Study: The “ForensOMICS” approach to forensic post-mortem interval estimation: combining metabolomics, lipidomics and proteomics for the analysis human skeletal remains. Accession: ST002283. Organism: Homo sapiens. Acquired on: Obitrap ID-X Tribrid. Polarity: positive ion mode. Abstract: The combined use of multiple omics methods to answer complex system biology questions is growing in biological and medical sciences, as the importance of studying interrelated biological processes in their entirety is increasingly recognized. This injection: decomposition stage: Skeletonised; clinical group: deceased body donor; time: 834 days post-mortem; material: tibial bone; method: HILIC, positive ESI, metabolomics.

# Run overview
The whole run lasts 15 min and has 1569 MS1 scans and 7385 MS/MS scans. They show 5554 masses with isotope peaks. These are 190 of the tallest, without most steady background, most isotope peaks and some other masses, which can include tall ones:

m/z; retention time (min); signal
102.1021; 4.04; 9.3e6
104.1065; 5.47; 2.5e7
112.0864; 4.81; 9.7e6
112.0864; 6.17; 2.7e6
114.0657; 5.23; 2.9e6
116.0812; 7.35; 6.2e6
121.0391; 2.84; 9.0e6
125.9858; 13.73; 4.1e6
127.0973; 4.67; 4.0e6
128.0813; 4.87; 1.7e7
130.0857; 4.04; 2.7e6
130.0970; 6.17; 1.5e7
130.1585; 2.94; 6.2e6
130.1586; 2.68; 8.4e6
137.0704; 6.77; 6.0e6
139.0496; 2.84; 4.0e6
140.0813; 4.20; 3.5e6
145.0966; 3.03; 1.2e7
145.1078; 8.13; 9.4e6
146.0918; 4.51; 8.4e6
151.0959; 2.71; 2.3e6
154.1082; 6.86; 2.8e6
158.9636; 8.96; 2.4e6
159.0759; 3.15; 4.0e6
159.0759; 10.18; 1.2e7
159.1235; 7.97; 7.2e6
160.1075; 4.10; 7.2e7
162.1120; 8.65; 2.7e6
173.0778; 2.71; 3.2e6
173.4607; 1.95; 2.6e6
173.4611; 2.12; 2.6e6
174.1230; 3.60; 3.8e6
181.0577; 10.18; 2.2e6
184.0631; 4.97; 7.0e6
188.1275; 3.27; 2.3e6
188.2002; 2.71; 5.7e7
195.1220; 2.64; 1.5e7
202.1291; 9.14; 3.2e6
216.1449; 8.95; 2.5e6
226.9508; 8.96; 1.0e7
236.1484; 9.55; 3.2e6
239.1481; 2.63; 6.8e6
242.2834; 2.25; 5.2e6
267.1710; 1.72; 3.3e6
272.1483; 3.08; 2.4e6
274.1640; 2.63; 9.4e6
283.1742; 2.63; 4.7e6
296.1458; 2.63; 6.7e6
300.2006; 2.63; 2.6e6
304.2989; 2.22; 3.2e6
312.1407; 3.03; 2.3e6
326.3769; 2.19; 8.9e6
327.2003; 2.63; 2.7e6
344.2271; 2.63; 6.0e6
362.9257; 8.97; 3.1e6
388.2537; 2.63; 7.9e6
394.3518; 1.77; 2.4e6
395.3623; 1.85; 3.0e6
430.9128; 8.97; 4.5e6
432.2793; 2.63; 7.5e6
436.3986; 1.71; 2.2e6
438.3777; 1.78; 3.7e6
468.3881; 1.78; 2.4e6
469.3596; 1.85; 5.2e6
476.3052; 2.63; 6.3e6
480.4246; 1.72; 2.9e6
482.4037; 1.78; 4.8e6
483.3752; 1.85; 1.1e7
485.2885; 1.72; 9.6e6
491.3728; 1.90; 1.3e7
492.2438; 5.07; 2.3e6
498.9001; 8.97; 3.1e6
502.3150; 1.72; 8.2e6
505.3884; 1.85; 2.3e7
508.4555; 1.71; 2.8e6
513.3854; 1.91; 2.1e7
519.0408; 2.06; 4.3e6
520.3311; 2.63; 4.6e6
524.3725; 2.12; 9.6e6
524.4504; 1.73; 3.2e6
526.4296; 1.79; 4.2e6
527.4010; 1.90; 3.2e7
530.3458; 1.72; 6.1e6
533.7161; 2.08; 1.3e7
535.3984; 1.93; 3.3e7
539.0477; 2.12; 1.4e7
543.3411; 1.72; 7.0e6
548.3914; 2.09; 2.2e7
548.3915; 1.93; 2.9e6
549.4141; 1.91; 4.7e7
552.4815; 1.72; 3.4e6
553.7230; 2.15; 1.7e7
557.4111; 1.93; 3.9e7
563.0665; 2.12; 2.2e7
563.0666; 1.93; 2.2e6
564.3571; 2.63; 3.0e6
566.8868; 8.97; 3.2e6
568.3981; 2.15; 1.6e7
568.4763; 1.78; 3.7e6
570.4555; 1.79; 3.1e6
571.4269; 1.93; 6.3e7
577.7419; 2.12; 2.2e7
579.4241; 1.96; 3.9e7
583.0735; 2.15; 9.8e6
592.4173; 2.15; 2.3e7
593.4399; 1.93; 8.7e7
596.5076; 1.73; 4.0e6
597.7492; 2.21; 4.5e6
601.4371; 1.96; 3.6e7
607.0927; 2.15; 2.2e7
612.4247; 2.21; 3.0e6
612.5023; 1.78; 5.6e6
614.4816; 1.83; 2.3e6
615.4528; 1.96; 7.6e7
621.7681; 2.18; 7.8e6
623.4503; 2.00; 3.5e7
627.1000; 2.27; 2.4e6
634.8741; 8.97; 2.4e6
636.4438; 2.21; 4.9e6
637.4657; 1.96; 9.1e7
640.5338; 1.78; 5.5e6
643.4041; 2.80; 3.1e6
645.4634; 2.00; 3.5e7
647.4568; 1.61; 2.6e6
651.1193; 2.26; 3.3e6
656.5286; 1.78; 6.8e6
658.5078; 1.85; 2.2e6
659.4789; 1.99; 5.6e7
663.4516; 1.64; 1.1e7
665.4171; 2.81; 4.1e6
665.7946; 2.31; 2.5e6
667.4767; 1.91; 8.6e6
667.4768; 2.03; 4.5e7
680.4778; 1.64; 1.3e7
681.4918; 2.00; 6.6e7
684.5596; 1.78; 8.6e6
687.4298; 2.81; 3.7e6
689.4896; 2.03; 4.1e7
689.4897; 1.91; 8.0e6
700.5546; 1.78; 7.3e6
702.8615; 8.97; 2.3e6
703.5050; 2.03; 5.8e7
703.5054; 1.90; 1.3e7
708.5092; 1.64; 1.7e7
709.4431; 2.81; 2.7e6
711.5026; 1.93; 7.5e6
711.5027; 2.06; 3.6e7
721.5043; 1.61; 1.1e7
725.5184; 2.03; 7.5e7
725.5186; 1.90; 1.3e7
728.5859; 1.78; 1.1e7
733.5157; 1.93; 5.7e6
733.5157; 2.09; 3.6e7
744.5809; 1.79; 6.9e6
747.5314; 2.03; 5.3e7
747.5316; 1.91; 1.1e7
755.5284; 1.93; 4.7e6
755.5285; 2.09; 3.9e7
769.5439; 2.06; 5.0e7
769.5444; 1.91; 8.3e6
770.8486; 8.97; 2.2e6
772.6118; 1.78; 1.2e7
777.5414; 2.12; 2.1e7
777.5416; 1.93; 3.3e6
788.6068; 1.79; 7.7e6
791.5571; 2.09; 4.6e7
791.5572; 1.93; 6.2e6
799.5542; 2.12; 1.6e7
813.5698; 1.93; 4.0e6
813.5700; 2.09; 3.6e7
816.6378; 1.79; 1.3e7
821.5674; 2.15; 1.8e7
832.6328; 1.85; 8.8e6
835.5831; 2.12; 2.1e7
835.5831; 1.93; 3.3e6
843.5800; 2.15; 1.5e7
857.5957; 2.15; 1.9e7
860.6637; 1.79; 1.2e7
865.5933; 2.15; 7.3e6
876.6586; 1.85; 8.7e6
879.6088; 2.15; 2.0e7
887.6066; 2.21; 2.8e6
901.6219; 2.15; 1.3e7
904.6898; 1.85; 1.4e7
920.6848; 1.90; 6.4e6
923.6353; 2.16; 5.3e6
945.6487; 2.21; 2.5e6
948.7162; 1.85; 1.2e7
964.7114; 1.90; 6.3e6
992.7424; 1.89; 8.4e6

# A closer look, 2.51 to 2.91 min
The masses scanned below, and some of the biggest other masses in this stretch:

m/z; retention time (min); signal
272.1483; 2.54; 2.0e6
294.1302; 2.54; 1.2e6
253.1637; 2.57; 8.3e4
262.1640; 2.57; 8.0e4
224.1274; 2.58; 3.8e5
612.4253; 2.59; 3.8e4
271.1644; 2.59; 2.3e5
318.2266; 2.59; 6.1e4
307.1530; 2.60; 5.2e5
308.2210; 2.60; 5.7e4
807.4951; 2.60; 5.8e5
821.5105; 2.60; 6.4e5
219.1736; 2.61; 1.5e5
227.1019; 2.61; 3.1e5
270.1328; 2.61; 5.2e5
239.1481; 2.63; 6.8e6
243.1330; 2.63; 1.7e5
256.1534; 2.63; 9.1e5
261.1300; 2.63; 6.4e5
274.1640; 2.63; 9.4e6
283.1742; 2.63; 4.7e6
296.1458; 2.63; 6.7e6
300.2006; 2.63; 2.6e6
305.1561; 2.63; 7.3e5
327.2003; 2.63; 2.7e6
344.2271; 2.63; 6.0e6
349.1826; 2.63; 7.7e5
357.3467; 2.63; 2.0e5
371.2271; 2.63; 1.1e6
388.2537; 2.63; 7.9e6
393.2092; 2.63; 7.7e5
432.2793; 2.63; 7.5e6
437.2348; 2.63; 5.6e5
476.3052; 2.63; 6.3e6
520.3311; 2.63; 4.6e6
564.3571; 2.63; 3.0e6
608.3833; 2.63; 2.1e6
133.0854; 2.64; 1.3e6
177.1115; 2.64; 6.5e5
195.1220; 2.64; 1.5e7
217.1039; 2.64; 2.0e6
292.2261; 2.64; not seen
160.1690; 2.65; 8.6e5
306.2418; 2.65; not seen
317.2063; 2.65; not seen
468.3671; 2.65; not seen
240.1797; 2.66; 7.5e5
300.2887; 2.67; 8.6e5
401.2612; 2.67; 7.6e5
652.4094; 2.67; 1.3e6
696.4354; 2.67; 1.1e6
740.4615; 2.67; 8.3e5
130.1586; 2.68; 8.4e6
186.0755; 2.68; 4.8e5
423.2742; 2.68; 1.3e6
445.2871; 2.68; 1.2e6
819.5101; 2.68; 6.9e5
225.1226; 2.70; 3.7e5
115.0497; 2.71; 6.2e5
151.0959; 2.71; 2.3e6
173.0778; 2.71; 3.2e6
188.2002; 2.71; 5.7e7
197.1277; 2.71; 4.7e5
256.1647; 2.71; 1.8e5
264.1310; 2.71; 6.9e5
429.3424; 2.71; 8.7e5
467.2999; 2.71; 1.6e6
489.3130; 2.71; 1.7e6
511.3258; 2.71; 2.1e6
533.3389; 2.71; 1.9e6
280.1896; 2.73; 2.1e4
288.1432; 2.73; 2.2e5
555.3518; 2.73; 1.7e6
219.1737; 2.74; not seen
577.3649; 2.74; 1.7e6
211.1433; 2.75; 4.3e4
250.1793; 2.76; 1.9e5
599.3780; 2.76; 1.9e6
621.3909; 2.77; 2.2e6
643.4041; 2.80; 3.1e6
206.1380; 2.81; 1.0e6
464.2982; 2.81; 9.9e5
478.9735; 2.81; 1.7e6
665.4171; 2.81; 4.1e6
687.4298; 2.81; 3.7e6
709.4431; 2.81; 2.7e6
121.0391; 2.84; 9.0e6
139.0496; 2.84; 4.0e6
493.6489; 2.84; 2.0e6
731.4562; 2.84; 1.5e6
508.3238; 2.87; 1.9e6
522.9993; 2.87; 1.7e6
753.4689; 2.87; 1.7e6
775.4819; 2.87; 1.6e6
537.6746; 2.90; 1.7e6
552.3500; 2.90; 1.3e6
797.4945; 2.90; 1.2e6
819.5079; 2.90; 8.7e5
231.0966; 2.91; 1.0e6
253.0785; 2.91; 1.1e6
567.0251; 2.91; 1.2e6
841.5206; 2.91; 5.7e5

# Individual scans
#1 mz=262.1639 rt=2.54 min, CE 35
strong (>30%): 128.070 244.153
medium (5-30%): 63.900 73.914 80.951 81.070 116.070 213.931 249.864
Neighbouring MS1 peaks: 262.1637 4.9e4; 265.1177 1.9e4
Best ion formula, uncertain: C12H24NO5+.
Peak assignments: 81.070: C6H9+; 116.070: C5H10NO2+; 128.070: C6H10NO2+; 244.153: C12H22NO4+

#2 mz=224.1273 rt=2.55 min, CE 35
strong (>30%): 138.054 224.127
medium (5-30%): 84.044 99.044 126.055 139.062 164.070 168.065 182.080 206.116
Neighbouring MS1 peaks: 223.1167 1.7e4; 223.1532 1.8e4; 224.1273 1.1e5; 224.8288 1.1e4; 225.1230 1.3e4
Ion formula C12H18NO3+; adduct and structure open.
Peak assignments: 84.044: C4H6NO+; 99.044: C5H7O2+; 126.055: C6H8NO2+; 138.054: C7H8NO2+; 139.062: C7H9NO2+•; 164.070: C9H10NO2+; 168.065: C8H10NO3+; 182.080: C9H12NO3+; 206.116: C12H16NO2+; 224.127: C12H18NO3+ precursor

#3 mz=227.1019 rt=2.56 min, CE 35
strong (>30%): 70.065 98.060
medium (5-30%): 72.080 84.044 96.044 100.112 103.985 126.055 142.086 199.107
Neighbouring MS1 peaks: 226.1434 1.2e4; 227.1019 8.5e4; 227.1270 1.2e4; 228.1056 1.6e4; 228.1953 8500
Ion formula C10H15N2O4+; adduct and structure open. Likely class: Carboxylic acids and derivatives.
Peak assignments: 70.065: C4H8N+; 72.080: C4H10N+; 84.044: C4H6NO+; 96.044: C5H6NO+; 98.060: C5H8NO+; 126.055: C6H8NO2+; 142.086: C7H12NO2+; 199.107: C9H15N2O3+

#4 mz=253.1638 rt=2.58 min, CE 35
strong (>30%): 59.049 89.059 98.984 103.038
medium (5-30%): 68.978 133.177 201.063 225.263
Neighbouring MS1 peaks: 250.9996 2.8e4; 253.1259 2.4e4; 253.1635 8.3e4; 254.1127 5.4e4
Likely formula C11H24O6 ([M+H]+, ion C11H25O6+).
Possible structures for C11H24O6 [M+H]+ (probability): 2,5,8,11,14-Pentaoxahexadecan-16-ol, COCCOCCOCCOCCOCCO: 0.09; COCCOCCOCOCCOCCOC: 0.03; something else: 0.88
Peak assignments: 59.049: C3H7O+; 89.059: C4H9O2+; 103.038: C4H7O3+

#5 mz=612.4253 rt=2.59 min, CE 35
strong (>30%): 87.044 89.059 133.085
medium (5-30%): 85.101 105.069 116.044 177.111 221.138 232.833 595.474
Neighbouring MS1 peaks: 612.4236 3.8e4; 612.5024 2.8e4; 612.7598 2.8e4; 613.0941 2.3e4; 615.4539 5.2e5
Unassigned. The spectrum may be mixed.

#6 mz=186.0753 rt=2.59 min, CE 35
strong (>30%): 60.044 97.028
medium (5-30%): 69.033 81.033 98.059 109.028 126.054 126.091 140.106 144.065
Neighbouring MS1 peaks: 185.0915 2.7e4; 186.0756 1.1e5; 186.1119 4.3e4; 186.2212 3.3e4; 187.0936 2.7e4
Ion formula C8H12NO4+; adduct and structure open.
Peak assignments: 60.044: C2H6NO+; 69.033: C4H5O+; 81.033: C5H5O+; 97.028: C5H5O2+; 98.059: C5H8NO+; 109.028: C6H5O2+; 126.054: C6H8NO2+; 144.065: C6H10NO3+

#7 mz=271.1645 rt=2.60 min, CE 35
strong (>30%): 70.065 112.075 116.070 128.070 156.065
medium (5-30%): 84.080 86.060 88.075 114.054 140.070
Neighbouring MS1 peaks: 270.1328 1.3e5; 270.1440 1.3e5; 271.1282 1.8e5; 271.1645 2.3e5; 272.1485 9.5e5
Likely formula C13H22N2O4 ([M+H]+, ion C13H23N2O4+).
Possible structures for C13H22N2O4 [M+H]+ (probability): 1-[2-(hexanoylamino)acetyl]pyrrolidine-2-carboxylic acid, CCCCCC(=O)NCC(=O)N1CCCC1C(=O)O: 0.51; something else: 0.49
Peak assignments: 70.065: C4H8N+; 84.080: C5H10N+; 86.060: C4H8NO+; 88.075: C4H10NO+; 112.075: C6H10NO+; 114.054: C5H8NO2+; 116.070: C5H10NO2+; 128.070: C6H10NO2+; 140.070: C7H10NO2+; 156.065: C7H10NO3+

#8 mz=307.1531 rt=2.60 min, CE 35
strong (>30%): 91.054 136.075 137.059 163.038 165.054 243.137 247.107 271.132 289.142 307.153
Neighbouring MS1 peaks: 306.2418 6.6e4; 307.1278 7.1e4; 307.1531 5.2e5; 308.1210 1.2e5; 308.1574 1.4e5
Ion formula C17H23O5+; adduct and structure open.
Peak assignments: 91.054: C7H7+; 137.059: C8H9O2+; 163.038: C9H7O3+; 165.054: C9H9O3+; 243.137: C16H19O2+; 271.132: C17H19O3+; 289.142: C17H21O4+; 307.153: C17H23O5+ precursor

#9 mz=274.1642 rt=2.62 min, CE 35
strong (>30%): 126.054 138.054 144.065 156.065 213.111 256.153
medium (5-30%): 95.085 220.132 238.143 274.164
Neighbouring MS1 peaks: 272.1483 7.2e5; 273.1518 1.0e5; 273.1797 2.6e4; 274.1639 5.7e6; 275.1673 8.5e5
Ion formula C13H24NO5+; adduct and structure open.
Peak assignments: 95.085: C7H11+; 126.054: C6H8NO2+; 138.054: C7H8NO2+; 144.065: C6H10NO3+; 156.065: C7H10NO3+; 213.111: C11H17O4+; 220.132: C13H18NO2+; 238.143: C13H20NO3+; 256.153: C13H22NO4+; 274.164: C13H24NO5+ precursor

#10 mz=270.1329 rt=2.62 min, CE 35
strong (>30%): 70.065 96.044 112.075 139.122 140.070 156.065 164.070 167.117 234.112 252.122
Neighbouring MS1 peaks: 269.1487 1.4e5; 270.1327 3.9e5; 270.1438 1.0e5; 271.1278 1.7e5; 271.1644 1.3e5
Best ion formula, uncertain: C13H20NO5+.
Peak assignments: 70.065: C4H8N+; 96.044: C5H6NO+; 112.075: C6H10NO+; 140.070: C7H10NO2+; 156.065: C7H10NO3+; 164.070: C9H10NO2+; 234.112: C13H16NO3+; 252.122: C13H18NO4+

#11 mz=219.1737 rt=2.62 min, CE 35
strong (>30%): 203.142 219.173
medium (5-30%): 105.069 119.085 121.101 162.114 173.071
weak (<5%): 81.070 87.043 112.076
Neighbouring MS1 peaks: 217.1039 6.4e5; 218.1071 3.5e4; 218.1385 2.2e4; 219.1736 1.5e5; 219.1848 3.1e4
Ion formula C15H23O+; adduct and structure open.
Peak assignments: 81.070: C6H9+; 105.069: C8H9+; 119.085: C9H11+; 121.101: C9H13+; 203.142: C14H19O+; 219.173: C15H23O+ precursor

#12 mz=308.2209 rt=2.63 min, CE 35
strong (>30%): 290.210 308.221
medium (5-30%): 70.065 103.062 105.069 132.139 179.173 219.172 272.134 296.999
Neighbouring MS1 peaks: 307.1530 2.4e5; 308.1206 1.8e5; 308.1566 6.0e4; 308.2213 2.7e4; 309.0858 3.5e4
Ion formula C18H30NO3+; adduct and structure open.
Peak assignments: 70.065: C4H8N+; 105.069: C8H9+; 132.139: C7H18NO+; 219.172: C15H23O+; 290.210: C18H28NO2+; 308.221: C18H30NO3+ precursor

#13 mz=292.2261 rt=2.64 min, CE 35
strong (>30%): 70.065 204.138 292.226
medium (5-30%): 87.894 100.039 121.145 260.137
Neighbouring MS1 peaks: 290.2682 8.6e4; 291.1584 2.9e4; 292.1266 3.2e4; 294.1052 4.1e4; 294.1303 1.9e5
Ion formula C18H30NO2+; adduct and structure open.
Peak assignments: 70.065: C4H8N+; 100.039: C4H6NO2+; 204.138: C13H18NO+; 292.226: C18H30NO2+ precursor

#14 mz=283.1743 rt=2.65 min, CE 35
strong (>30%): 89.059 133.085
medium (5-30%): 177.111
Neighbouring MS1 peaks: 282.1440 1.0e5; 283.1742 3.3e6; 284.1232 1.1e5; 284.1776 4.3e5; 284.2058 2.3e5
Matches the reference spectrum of Hexaethylene glycol. Formula C12H26O7, ion [M+H]+, structure OCCOCCOCCOCCOCCOCCO. (Organic oxygen compounds / Organooxygen compounds).
Peak assignments: 89.059: C4H9O2+; 133.085: C6H13O3+; 177.111: C8H17O4+

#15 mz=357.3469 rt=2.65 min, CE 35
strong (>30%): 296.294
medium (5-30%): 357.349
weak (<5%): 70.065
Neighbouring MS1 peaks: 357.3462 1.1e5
Likely formula C21H44N2O2 ([M+H]+, ion C21H45N2O2+).
Possible structures for C21H44N2O2 [M+H]+ (probability): 3-(hexadecanoylamino)-N,N-dimethylpropan-1-amine oxide, CCCCCCCCCCCCCCCC(=O)NCCC[N+](C)(C)[O-]: 0.25; N-[3-(2-hydroxyethylamino)propyl]hexadecanamide, CCCCCCCCCCCCCCCC(=O)NCCCNCCO: 0.06; something else: 0.69
Peak assignments: 70.065: C4H8N+; 296.294: C19H38NO+; 357.349: C21H45N2O2+ precursor

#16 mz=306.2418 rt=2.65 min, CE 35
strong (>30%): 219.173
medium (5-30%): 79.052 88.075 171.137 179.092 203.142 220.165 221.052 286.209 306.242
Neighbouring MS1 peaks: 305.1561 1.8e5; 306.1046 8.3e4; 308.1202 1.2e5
Ion formula C19H32NO2+; adduct and structure open.
Peak assignments: 88.075: C4H10NO+; 171.137: C10H19O2+; 203.142: C14H19O+; 219.173: C15H23O+; 306.242: C19H32NO2+ precursor

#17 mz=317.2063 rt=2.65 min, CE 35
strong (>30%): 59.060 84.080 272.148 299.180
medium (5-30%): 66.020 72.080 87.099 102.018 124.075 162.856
Best ion formula, uncertain: C15H29N2O5+. This scan alone may not settle the call.
Peak assignments: 59.060: C2H7N2+; 66.020: C3H2N2+•; 72.080: C4H10N+; 84.080: C5H10N+; 102.018: C3H4NO3+; 124.075: C7H10NO+; 272.148: C13H22NO5+

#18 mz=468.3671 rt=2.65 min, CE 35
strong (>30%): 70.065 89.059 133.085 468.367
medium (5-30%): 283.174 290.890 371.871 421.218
Best ion formula, uncertain: C27H50NO5+.
Peak assignments: 70.065: C4H8N+; 468.367: C27H50NO5+ precursor

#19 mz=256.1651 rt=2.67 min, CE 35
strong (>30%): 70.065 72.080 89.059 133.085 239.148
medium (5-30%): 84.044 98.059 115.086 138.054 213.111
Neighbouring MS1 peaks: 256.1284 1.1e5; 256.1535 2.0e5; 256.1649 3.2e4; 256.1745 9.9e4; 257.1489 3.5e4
Likely formula C12H21N3O3 ([M+H]+, ion C12H22N3O3+). Likely class: Carboxylic acids and derivatives. This scan alone may not settle the call. The spectrum may be mixed.
Peak assignments: 70.065: C4H8N+; 72.080: C4H10N+; 84.044: C4H6NO+; 98.059: C5H8NO+; 115.086: C5H11N2O+; 138.054: C7H8NO2+

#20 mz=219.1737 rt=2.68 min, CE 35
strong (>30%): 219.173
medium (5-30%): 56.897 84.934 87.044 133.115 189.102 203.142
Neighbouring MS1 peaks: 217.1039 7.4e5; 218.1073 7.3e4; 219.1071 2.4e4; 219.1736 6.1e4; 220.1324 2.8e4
Best ion formula, uncertain: C15H23O+.

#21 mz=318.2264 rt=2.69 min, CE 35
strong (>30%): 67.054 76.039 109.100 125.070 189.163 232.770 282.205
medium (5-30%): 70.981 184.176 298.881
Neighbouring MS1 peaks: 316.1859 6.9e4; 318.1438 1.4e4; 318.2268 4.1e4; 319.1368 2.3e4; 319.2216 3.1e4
Best ion formula, uncertain: C16H32NO5+. This scan alone may not settle the call.
Possible structures (probability): CCC(C)C(C(CC(=O)OC)OC)N(C)C(=O)OC(C)(C)C as [M+H]+: 0.08; C=CC(C)(CCC=C(C)C)OC1OC(C)C(O)C(O)C1O as [M+NH4]+: 0.03; something else: 0.89
Peak assignments: 67.054: C5H7+; 76.039: C2H6NO2+; 109.100: C8H13+; 189.163: C14H21+; 282.205: C16H28NO3+

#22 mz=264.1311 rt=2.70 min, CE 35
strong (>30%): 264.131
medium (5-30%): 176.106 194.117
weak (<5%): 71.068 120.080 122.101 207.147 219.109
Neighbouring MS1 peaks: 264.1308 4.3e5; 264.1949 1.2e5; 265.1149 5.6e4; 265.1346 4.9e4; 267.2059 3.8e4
Ion formula C11H19N3NaO3+; adduct and structure open. Likely class: Carboxylic acids and derivatives. This ion alone may not settle the call.
Peak assignments: 120.080: C8H10N+; 176.106: C11H14NO+; 194.117: C11H16NO2+; 219.109: C10H16N2NaO2+; 264.131: C11H19N3NaO3+ precursor

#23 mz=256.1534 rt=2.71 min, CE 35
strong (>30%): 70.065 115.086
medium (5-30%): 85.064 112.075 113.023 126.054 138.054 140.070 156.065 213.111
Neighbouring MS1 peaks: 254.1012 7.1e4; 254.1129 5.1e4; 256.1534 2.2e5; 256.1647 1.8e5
Comes out with scan 9, and the two masses fit one molecule, C13H23NO5, as [M+H]+ there and [M+H-H2O]+ here. That would make the ion C13H22NO4+.
Possible structures for C13H21NO4 [M+H]+ (probability): CC(=O)N1CCCC1C(=O)OC1CCC(O)CC1 (in silico): 0.13; something else: 0.87
Peak assignments: 70.065: C4H8N+; 85.064: C5H9O+; 112.075: C6H10NO+; 113.023: C5H5O3+; 126.054: C6H8NO2+; 138.054: C7H8NO2+; 140.070: C7H10NO2+; 156.065: C7H10NO3+; 213.111: C11H17O4+

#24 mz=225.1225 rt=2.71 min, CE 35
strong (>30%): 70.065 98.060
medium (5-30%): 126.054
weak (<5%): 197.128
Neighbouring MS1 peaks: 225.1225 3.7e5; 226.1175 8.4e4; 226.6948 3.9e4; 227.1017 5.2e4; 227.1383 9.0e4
Ion formula C11H17N2O3+; adduct and structure open.
Possible structures (probability): O=CC1CCCN1C(=O)C1CCCN1C=O as [M+H]+: 0.27; CC(C)C(NC(=O)C1CCCN1C=O)C(=O)O as [M+H-H2O]+ (in silico): 0.04; something else: 0.69
Peak assignments: 70.065: C4H8N+; 98.060: C5H8NO+; 126.054: C6H8NO2+; 197.128: C10H17N2O2+

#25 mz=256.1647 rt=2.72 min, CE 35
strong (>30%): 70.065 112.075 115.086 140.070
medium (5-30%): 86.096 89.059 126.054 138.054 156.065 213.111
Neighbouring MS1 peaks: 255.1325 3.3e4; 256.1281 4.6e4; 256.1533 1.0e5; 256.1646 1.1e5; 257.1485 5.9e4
Likely formula C12H21N3O3 ([M+H]+, ion C12H22N3O3+). Likely class: Carboxylic acids and derivatives.
Peak assignments: 70.065: C4H8N+; 86.096: C5H12N+; 112.075: C6H10NO+; 115.086: C5H11N2O+; 126.054: C6H8NO2+; 138.054: C7H8NO2+; 140.070: C7H10NO2+; 156.065: C7H10NO3+

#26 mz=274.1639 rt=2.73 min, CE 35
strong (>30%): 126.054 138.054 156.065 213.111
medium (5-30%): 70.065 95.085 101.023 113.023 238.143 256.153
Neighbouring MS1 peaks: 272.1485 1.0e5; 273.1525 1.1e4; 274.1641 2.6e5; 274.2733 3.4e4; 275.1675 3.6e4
Ion formula C13H24NO5+; adduct and structure open.
Peak assignments: 70.065: C4H8N+; 95.085: C7H11+; 101.023: C4H5O3+; 113.023: C5H5O3+; 126.054: C6H8NO2+; 138.054: C7H8NO2+; 156.065: C7H10NO3+; 213.111: C11H17O4+; 238.143: C13H20NO3+; 256.153: C13H22NO4+

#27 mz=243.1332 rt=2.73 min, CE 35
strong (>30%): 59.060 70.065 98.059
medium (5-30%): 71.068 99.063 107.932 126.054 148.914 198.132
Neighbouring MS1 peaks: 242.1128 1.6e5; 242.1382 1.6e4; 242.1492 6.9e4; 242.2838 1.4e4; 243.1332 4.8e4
Likely formula C11H18N2O4 ([M+H]+, ion C11H19N2O4+). Likely class: Carboxylic acids and derivatives.
Possible structures for C11H18N2O4 [M+H]+ (probability): CC(C)C(NC(=O)C1CCCN1C=O)C(=O)O (in silico): 0.08; CC(C)C(NC(=O)CN1CCCC1=O)C(=O)O: 0.05; something else: 0.87
Peak assignments: 59.060: C2H7N2+; 70.065: C4H8N+; 98.059: C5H8NO+; 126.054: C6H8NO2+

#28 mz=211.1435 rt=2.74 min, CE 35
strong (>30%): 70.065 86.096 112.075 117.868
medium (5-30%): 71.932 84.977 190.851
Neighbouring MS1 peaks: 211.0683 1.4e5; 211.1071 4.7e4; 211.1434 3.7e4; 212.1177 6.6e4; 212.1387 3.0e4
Ion formula C11H19N2O2+; adduct and structure open. Likely class: Carboxylic acids and derivatives.
Possible structures (probability): Pro-ile, CCC(C)C(NC(=O)C1CCCN1)C(=O)O as [M+H-H2O]+: 0.18; Cyclo(proline-leucine), CC(C)CC1NC(=O)C2CCCN2C1=O as [M+H]+: 0.08; something else: 0.74
Peak assignments: 70.065: C4H8N+; 86.096: C5H12N+; 112.075: C6H10NO+

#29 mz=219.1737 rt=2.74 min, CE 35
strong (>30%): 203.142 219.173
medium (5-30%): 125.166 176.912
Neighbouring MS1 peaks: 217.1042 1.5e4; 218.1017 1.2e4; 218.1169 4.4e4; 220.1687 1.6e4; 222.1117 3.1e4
Ion formula C15H23O+; adduct and structure open.
Possible structures for C15H24O2 [M+H-H2O]+ (probability): C=C1CCC2C(C3C(C)(O)CCC13O)C2(C)C: 0.10; something else: 0.90
Peak assignments: 203.142: C14H19O+; 219.173: C15H23O+ precursor

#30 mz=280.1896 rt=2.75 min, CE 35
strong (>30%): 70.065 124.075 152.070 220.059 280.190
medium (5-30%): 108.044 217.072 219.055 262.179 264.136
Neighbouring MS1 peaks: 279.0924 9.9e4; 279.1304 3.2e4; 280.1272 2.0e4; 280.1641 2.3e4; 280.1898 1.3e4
Ion formula C16H26NO3+; adduct and structure open.
Peak assignments: 70.065: C4H8N+; 108.044: C6H6NO+; 124.075: C7H10NO+; 152.070: C8H10NO2+; 262.179: C16H24NO2+; 280.190: C16H26NO3+ precursor

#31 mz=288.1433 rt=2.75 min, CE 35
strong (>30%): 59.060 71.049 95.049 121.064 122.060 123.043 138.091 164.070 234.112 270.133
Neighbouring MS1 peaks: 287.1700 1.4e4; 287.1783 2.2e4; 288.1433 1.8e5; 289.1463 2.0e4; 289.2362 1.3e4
Best ion formula, uncertain: C13H22NO6+.
Peak assignments: 71.049: C4H7O+; 95.049: C6H7O+; 121.064: C8H9O+; 122.060: C7H8NO+; 123.043: C7H7O2+; 138.091: C8H12NO+; 270.133: C13H20NO5+

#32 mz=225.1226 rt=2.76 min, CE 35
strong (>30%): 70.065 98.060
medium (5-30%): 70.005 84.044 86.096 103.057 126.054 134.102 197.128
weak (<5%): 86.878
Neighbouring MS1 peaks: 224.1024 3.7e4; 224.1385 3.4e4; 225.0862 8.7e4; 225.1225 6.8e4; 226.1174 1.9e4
Ion formula C11H17N2O3+; adduct and structure open.
Possible structures (probability): O=CC1CCCN1C(=O)C1CCCN1C=O as [M+H]+: 0.25; CC(C)C(NC(=O)C1CCCN1C=O)C(=O)O as [M+H-H2O]+ (in silico): 0.04; something else: 0.71
Peak assignments: 70.065: C4H8N+; 84.044: C4H6NO+; 86.096: C5H12N+; 98.060: C5H8NO+; 126.054: C6H8NO2+; 197.128: C10H17N2O2+

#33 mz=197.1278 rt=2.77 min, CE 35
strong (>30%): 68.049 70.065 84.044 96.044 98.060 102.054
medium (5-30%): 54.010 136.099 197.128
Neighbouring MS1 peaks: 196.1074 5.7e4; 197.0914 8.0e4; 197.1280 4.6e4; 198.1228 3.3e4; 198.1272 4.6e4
Ion formula C10H17N2O2+; adduct and structure open.
Peak assignments: 68.049: C4H6N+; 70.065: C4H8N+; 84.044: C4H6NO+; 96.044: C5H6NO+; 98.060: C5H8NO+; 102.054: C4H8NO2+; 136.099: C8H12N2+•; 197.128: C10H17N2O2+ precursor

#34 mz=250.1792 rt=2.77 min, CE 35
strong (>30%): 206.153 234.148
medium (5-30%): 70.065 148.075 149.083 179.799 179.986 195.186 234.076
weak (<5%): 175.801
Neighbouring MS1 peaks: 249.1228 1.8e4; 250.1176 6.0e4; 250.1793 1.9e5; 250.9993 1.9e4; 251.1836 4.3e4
Ion formula C15H24NO2+; adduct and structure open.
Peak assignments: 70.065: C4H8N+; 148.075: C9H10NO+; 149.083: C9H11NO+•; 206.153: C13H20NO+; 234.148: C14H20NO2+

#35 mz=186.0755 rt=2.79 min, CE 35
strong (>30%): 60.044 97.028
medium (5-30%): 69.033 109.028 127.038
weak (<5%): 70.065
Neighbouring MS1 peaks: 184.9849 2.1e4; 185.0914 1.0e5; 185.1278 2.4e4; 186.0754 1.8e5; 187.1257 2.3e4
Ion formula C8H12NO4+; adduct and structure open.
Peak assignments: 60.044: C2H6NO+; 69.033: C4H5O+; 70.065: C4H8N+; 97.028: C5H5O2+; 109.028: C6H5O2+; 127.038: C6H7O3+

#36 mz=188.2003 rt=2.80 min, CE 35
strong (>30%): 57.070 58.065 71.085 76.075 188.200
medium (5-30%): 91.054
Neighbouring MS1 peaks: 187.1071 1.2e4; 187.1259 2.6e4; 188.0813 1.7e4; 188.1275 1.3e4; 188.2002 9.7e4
Ion formula C11H26NO+; adduct and structure open. Likely class: Organonitrogen compounds.
Peak assignments: 57.070: C4H9+; 58.065: C3H8N+; 71.085: C5H11+; 76.075: C3H10NO+; 188.200: C11H26NO+ precursor

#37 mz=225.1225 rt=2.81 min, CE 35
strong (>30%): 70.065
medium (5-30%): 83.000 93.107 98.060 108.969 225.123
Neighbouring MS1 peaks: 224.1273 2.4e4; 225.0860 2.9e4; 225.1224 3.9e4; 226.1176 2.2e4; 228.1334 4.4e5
Ion formula C11H17N2O3+; adduct and structure open.
Peak assignments: 70.065: C4H8N+; 83.000: C3HNO2+•; 98.060: C5H8NO+; 225.123: C11H17N2O3+ precursor

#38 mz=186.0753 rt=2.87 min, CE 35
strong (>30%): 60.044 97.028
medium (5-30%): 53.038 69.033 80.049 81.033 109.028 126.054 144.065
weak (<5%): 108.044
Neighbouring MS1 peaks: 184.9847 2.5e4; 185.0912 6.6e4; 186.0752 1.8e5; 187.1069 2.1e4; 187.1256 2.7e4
Ion formula C8H12NO4+; adduct and structure open.
Peak assignments: 53.038: C4H5+; 60.044: C2H6NO+; 69.033: C4H5O+; 80.049: C5H6N+; 81.033: C5H5O+; 97.028: C5H5O2+; 108.044: C6H6NO+; 109.028: C6H5O2+; 126.054: C6H8NO2+; 144.065: C6H10NO3+

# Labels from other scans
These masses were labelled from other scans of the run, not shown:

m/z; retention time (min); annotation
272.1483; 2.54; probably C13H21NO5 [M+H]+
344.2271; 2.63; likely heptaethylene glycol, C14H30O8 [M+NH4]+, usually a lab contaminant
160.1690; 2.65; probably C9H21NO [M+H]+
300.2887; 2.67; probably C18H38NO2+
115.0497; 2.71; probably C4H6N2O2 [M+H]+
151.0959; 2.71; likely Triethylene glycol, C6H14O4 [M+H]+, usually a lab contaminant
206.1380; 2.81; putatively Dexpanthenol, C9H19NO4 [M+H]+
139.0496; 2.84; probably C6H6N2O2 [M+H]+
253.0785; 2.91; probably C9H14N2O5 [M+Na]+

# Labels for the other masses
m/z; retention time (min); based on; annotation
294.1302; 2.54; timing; probably [M+Na]+ of the molecule that gives 272.1483 (C13H21NO5)
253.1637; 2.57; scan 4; probably C11H24O6 [M+H]+
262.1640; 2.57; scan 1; tentatively C12H24NO5+
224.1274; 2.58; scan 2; C12H18NO3+
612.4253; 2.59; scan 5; unknown
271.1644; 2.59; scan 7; probably C13H22N2O4 [M+H]+
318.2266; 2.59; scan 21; tentatively C16H32NO5+
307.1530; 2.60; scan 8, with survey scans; probably an isotope peak of 305.1561, and not the ion that its scan alone suggests
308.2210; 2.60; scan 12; C18H30NO3+
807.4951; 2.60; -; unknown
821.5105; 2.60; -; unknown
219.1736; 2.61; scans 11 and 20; C15H23O+
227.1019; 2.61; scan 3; C10H15N2O4+
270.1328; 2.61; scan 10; tentatively C13H20NO5+
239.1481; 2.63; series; probably an ethoxylated polymer, in a series with steps of C2H4O
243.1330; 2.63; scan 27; probably C11H18N2O4 [M+H]+
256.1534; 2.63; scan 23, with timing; probably [M+H-H2O]+ of the molecule that gives 274.1640 (C13H23NO5)
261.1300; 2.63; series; probably an ethoxylated polymer, in a series with steps of C2H4O
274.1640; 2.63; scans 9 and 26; C13H24NO5+, which with 296.1458 and 256.1534 fits [M+H]+ of C13H23NO5
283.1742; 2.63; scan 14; putatively Hexaethylene glycol, C12H26O7 [M+H]+, usually a lab contaminant
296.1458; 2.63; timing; probably [M+Na]+ of the molecule that gives 274.1640 (C13H23NO5)
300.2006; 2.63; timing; probably [M+NH4]+ of the molecule that gives 283.1742 (putatively Hexaethylene glycol), usually a lab contaminant
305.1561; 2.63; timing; probably [M+Na]+ of the molecule that gives 283.1742 (putatively Hexaethylene glycol), usually a lab contaminant
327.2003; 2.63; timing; probably [M+H]+ of the molecule that gives 344.2271 (likely heptaethylene glycol), usually a lab contaminant
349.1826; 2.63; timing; probably [M+Na]+ of the molecule that gives 344.2271 (likely heptaethylene glycol), usually a lab contaminant
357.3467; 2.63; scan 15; probably C21H44N2O2 [M+H]+
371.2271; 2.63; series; probably an ethoxylated polymer, in a series with steps of C2H4O
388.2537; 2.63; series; probably an ethoxylated polymer, in a series with steps of C2H4O
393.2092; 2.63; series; probably an ethoxylated polymer, in a series with steps of C2H4O
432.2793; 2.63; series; probably an ethoxylated polymer, in a series with steps of C2H4O
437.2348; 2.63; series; probably an ethoxylated polymer, in a series with steps of C2H4O
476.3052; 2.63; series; probably an ethoxylated polymer, in a series with steps of C2H4O
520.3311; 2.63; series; probably an ethoxylated polymer, in a series with steps of C2H4O
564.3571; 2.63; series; probably an ethoxylated polymer, in a series with steps of C2H4O
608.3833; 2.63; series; probably an ethoxylated polymer, in a series with steps of C2H4O
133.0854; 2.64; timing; probably an in-source fragment of the molecule that gives 283.1742 (putatively Hexaethylene glycol), usually a lab contaminant
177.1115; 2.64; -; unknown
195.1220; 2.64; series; probably an ethoxylated polymer, in a series with steps of C2H4O
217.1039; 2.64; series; probably an ethoxylated polymer, in a series with steps of C2H4O
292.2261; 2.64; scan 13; C18H30NO2+ (not in the survey scan, so doubtful)
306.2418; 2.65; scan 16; C19H32NO2+ (not in the survey scan, so doubtful)
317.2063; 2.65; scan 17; tentatively C15H29N2O5+ (not in the survey scan, so doubtful)
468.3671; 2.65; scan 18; tentatively C27H50NO5+ (not in the survey scan, so doubtful)
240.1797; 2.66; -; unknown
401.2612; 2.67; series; probably an ethoxylated polymer, in a series with steps of C2H4O
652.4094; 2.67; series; probably an ethoxylated polymer, in a series with steps of C2H4O
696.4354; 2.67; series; probably an ethoxylated polymer, in a series with steps of C2H4O
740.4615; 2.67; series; probably an ethoxylated polymer, in a series with steps of C2H4O
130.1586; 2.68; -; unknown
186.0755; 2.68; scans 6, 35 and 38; C8H12NO4+
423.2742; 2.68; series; probably an ethoxylated polymer, in a series with steps of C2H4O
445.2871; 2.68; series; probably an ethoxylated polymer, in a series with steps of C2H4O
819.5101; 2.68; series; probably an ethoxylated polymer, in a series with steps of C2H4O
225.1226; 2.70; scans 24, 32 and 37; C11H17N2O3+
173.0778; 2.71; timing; probably [M+Na]+ of the molecule that gives 151.0959 (likely Triethylene glycol), usually a lab contaminant
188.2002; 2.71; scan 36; C11H26NO+
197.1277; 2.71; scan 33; C10H17N2O2+
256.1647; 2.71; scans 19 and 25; probably C12H21N3O3 [M+H]+ (the spectrum may be mixed)
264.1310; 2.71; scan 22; probably C11H19N3NaO3+
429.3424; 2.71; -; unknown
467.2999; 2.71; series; probably an ethoxylated polymer, in a series with steps of C2H4O
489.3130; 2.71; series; probably an ethoxylated polymer, in a series with steps of C2H4O
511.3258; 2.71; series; probably an ethoxylated polymer, in a series with steps of C2H4O
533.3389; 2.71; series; probably an ethoxylated polymer, in a series with steps of C2H4O
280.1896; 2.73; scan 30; C16H26NO3+
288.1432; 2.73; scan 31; tentatively C13H22NO6+
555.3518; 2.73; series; probably an ethoxylated polymer, in a series with steps of C2H4O
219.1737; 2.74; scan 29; C15H23O+ (not in the survey scan, so doubtful)
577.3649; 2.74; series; probably an ethoxylated polymer, in a series with steps of C2H4O
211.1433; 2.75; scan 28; C11H19N2O2+
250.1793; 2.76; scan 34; C15H24NO2+
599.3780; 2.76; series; probably an ethoxylated polymer, in a series with steps of C2H4O
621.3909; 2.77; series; probably an ethoxylated polymer, in a series with steps of C2H4O
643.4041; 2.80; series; probably an ethoxylated polymer, in a series with steps of C2H4O
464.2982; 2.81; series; probably an ethoxylated polymer, in a series with steps of C2H4O
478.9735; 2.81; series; probably an ethoxylated polymer, in a series with steps of C2H4O
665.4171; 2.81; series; probably an ethoxylated polymer, in a series with steps of C2H4O
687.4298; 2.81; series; probably an ethoxylated polymer, in a series with steps of C2H4O
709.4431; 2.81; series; probably an ethoxylated polymer, in a series with steps of C2H4O
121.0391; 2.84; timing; probably [M+H-H2O]+ of the molecule that gives 139.0496 (C6H6N2O2)
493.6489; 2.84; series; probably an ethoxylated polymer, in a series with steps of C2H4O
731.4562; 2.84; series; probably an ethoxylated polymer, in a series with steps of C2H4O
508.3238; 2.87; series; probably an ethoxylated polymer, in a series with steps of C2H4O
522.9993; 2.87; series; probably an ethoxylated polymer, in a series with steps of C2H4O
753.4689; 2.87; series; probably an ethoxylated polymer, in a series with steps of C2H4O
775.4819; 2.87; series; probably an ethoxylated polymer, in a series with steps of C2H4O
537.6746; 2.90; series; probably an ethoxylated polymer, in a series with steps of C2H4O
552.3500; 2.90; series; probably an ethoxylated polymer, in a series with steps of C2H4O
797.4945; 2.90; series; probably an ethoxylated polymer, in a series with steps of C2H4O
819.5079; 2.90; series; probably an ethoxylated polymer, in a series with steps of C2H4O
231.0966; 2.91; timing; probably [M+H]+ of the molecule that gives 253.0785 (C9H14N2O5)
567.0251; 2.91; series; probably an ethoxylated polymer, in a series with steps of C2H4O
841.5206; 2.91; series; probably an ethoxylated polymer, in a series with steps of C2H4O

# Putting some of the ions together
- At 2.54 min, 2 masses probably come from one molecule, C13H21NO5: 272.1483 [M+H]+ and 294.1302 [M+Na]+.
- At 2.63 min, 4 masses probably come from one molecule, putatively Hexaethylene glycol (C12H26O7), usually a lab contaminant: 283.1742 [M+H]+, 305.1561 [M+Na]+, 300.2006 [M+NH4]+ and 133.0854 fragment.
- At 2.63 min, 3 masses probably come from one molecule, likely heptaethylene glycol (C14H30O8), usually a lab contaminant: 344.2271 [M+NH4]+, 327.2003 [M+H]+ and 349.1826 [M+Na]+.
- At 2.63 min, 3 masses probably come from one molecule, C13H23NO5: 274.1640 [M+H]+, 296.1458 [M+Na]+ and 256.1534 [M+H-H2O]+.
- At 2.71 min, 2 masses probably come from one molecule, likely Triethylene glycol (C6H14O4), usually a lab contaminant: 151.0959 [M+H]+ and 173.0778 [M+Na]+.
- At 2.84 min, 2 masses probably come from one molecule, C6H6N2O2: 139.0496 [M+H]+ and 121.0391 [M+H-H2O]+.
- At 2.91 min, 2 masses probably come from one molecule, C9H14N2O5: 253.0785 [M+Na]+ and 231.0966 [M+H]+.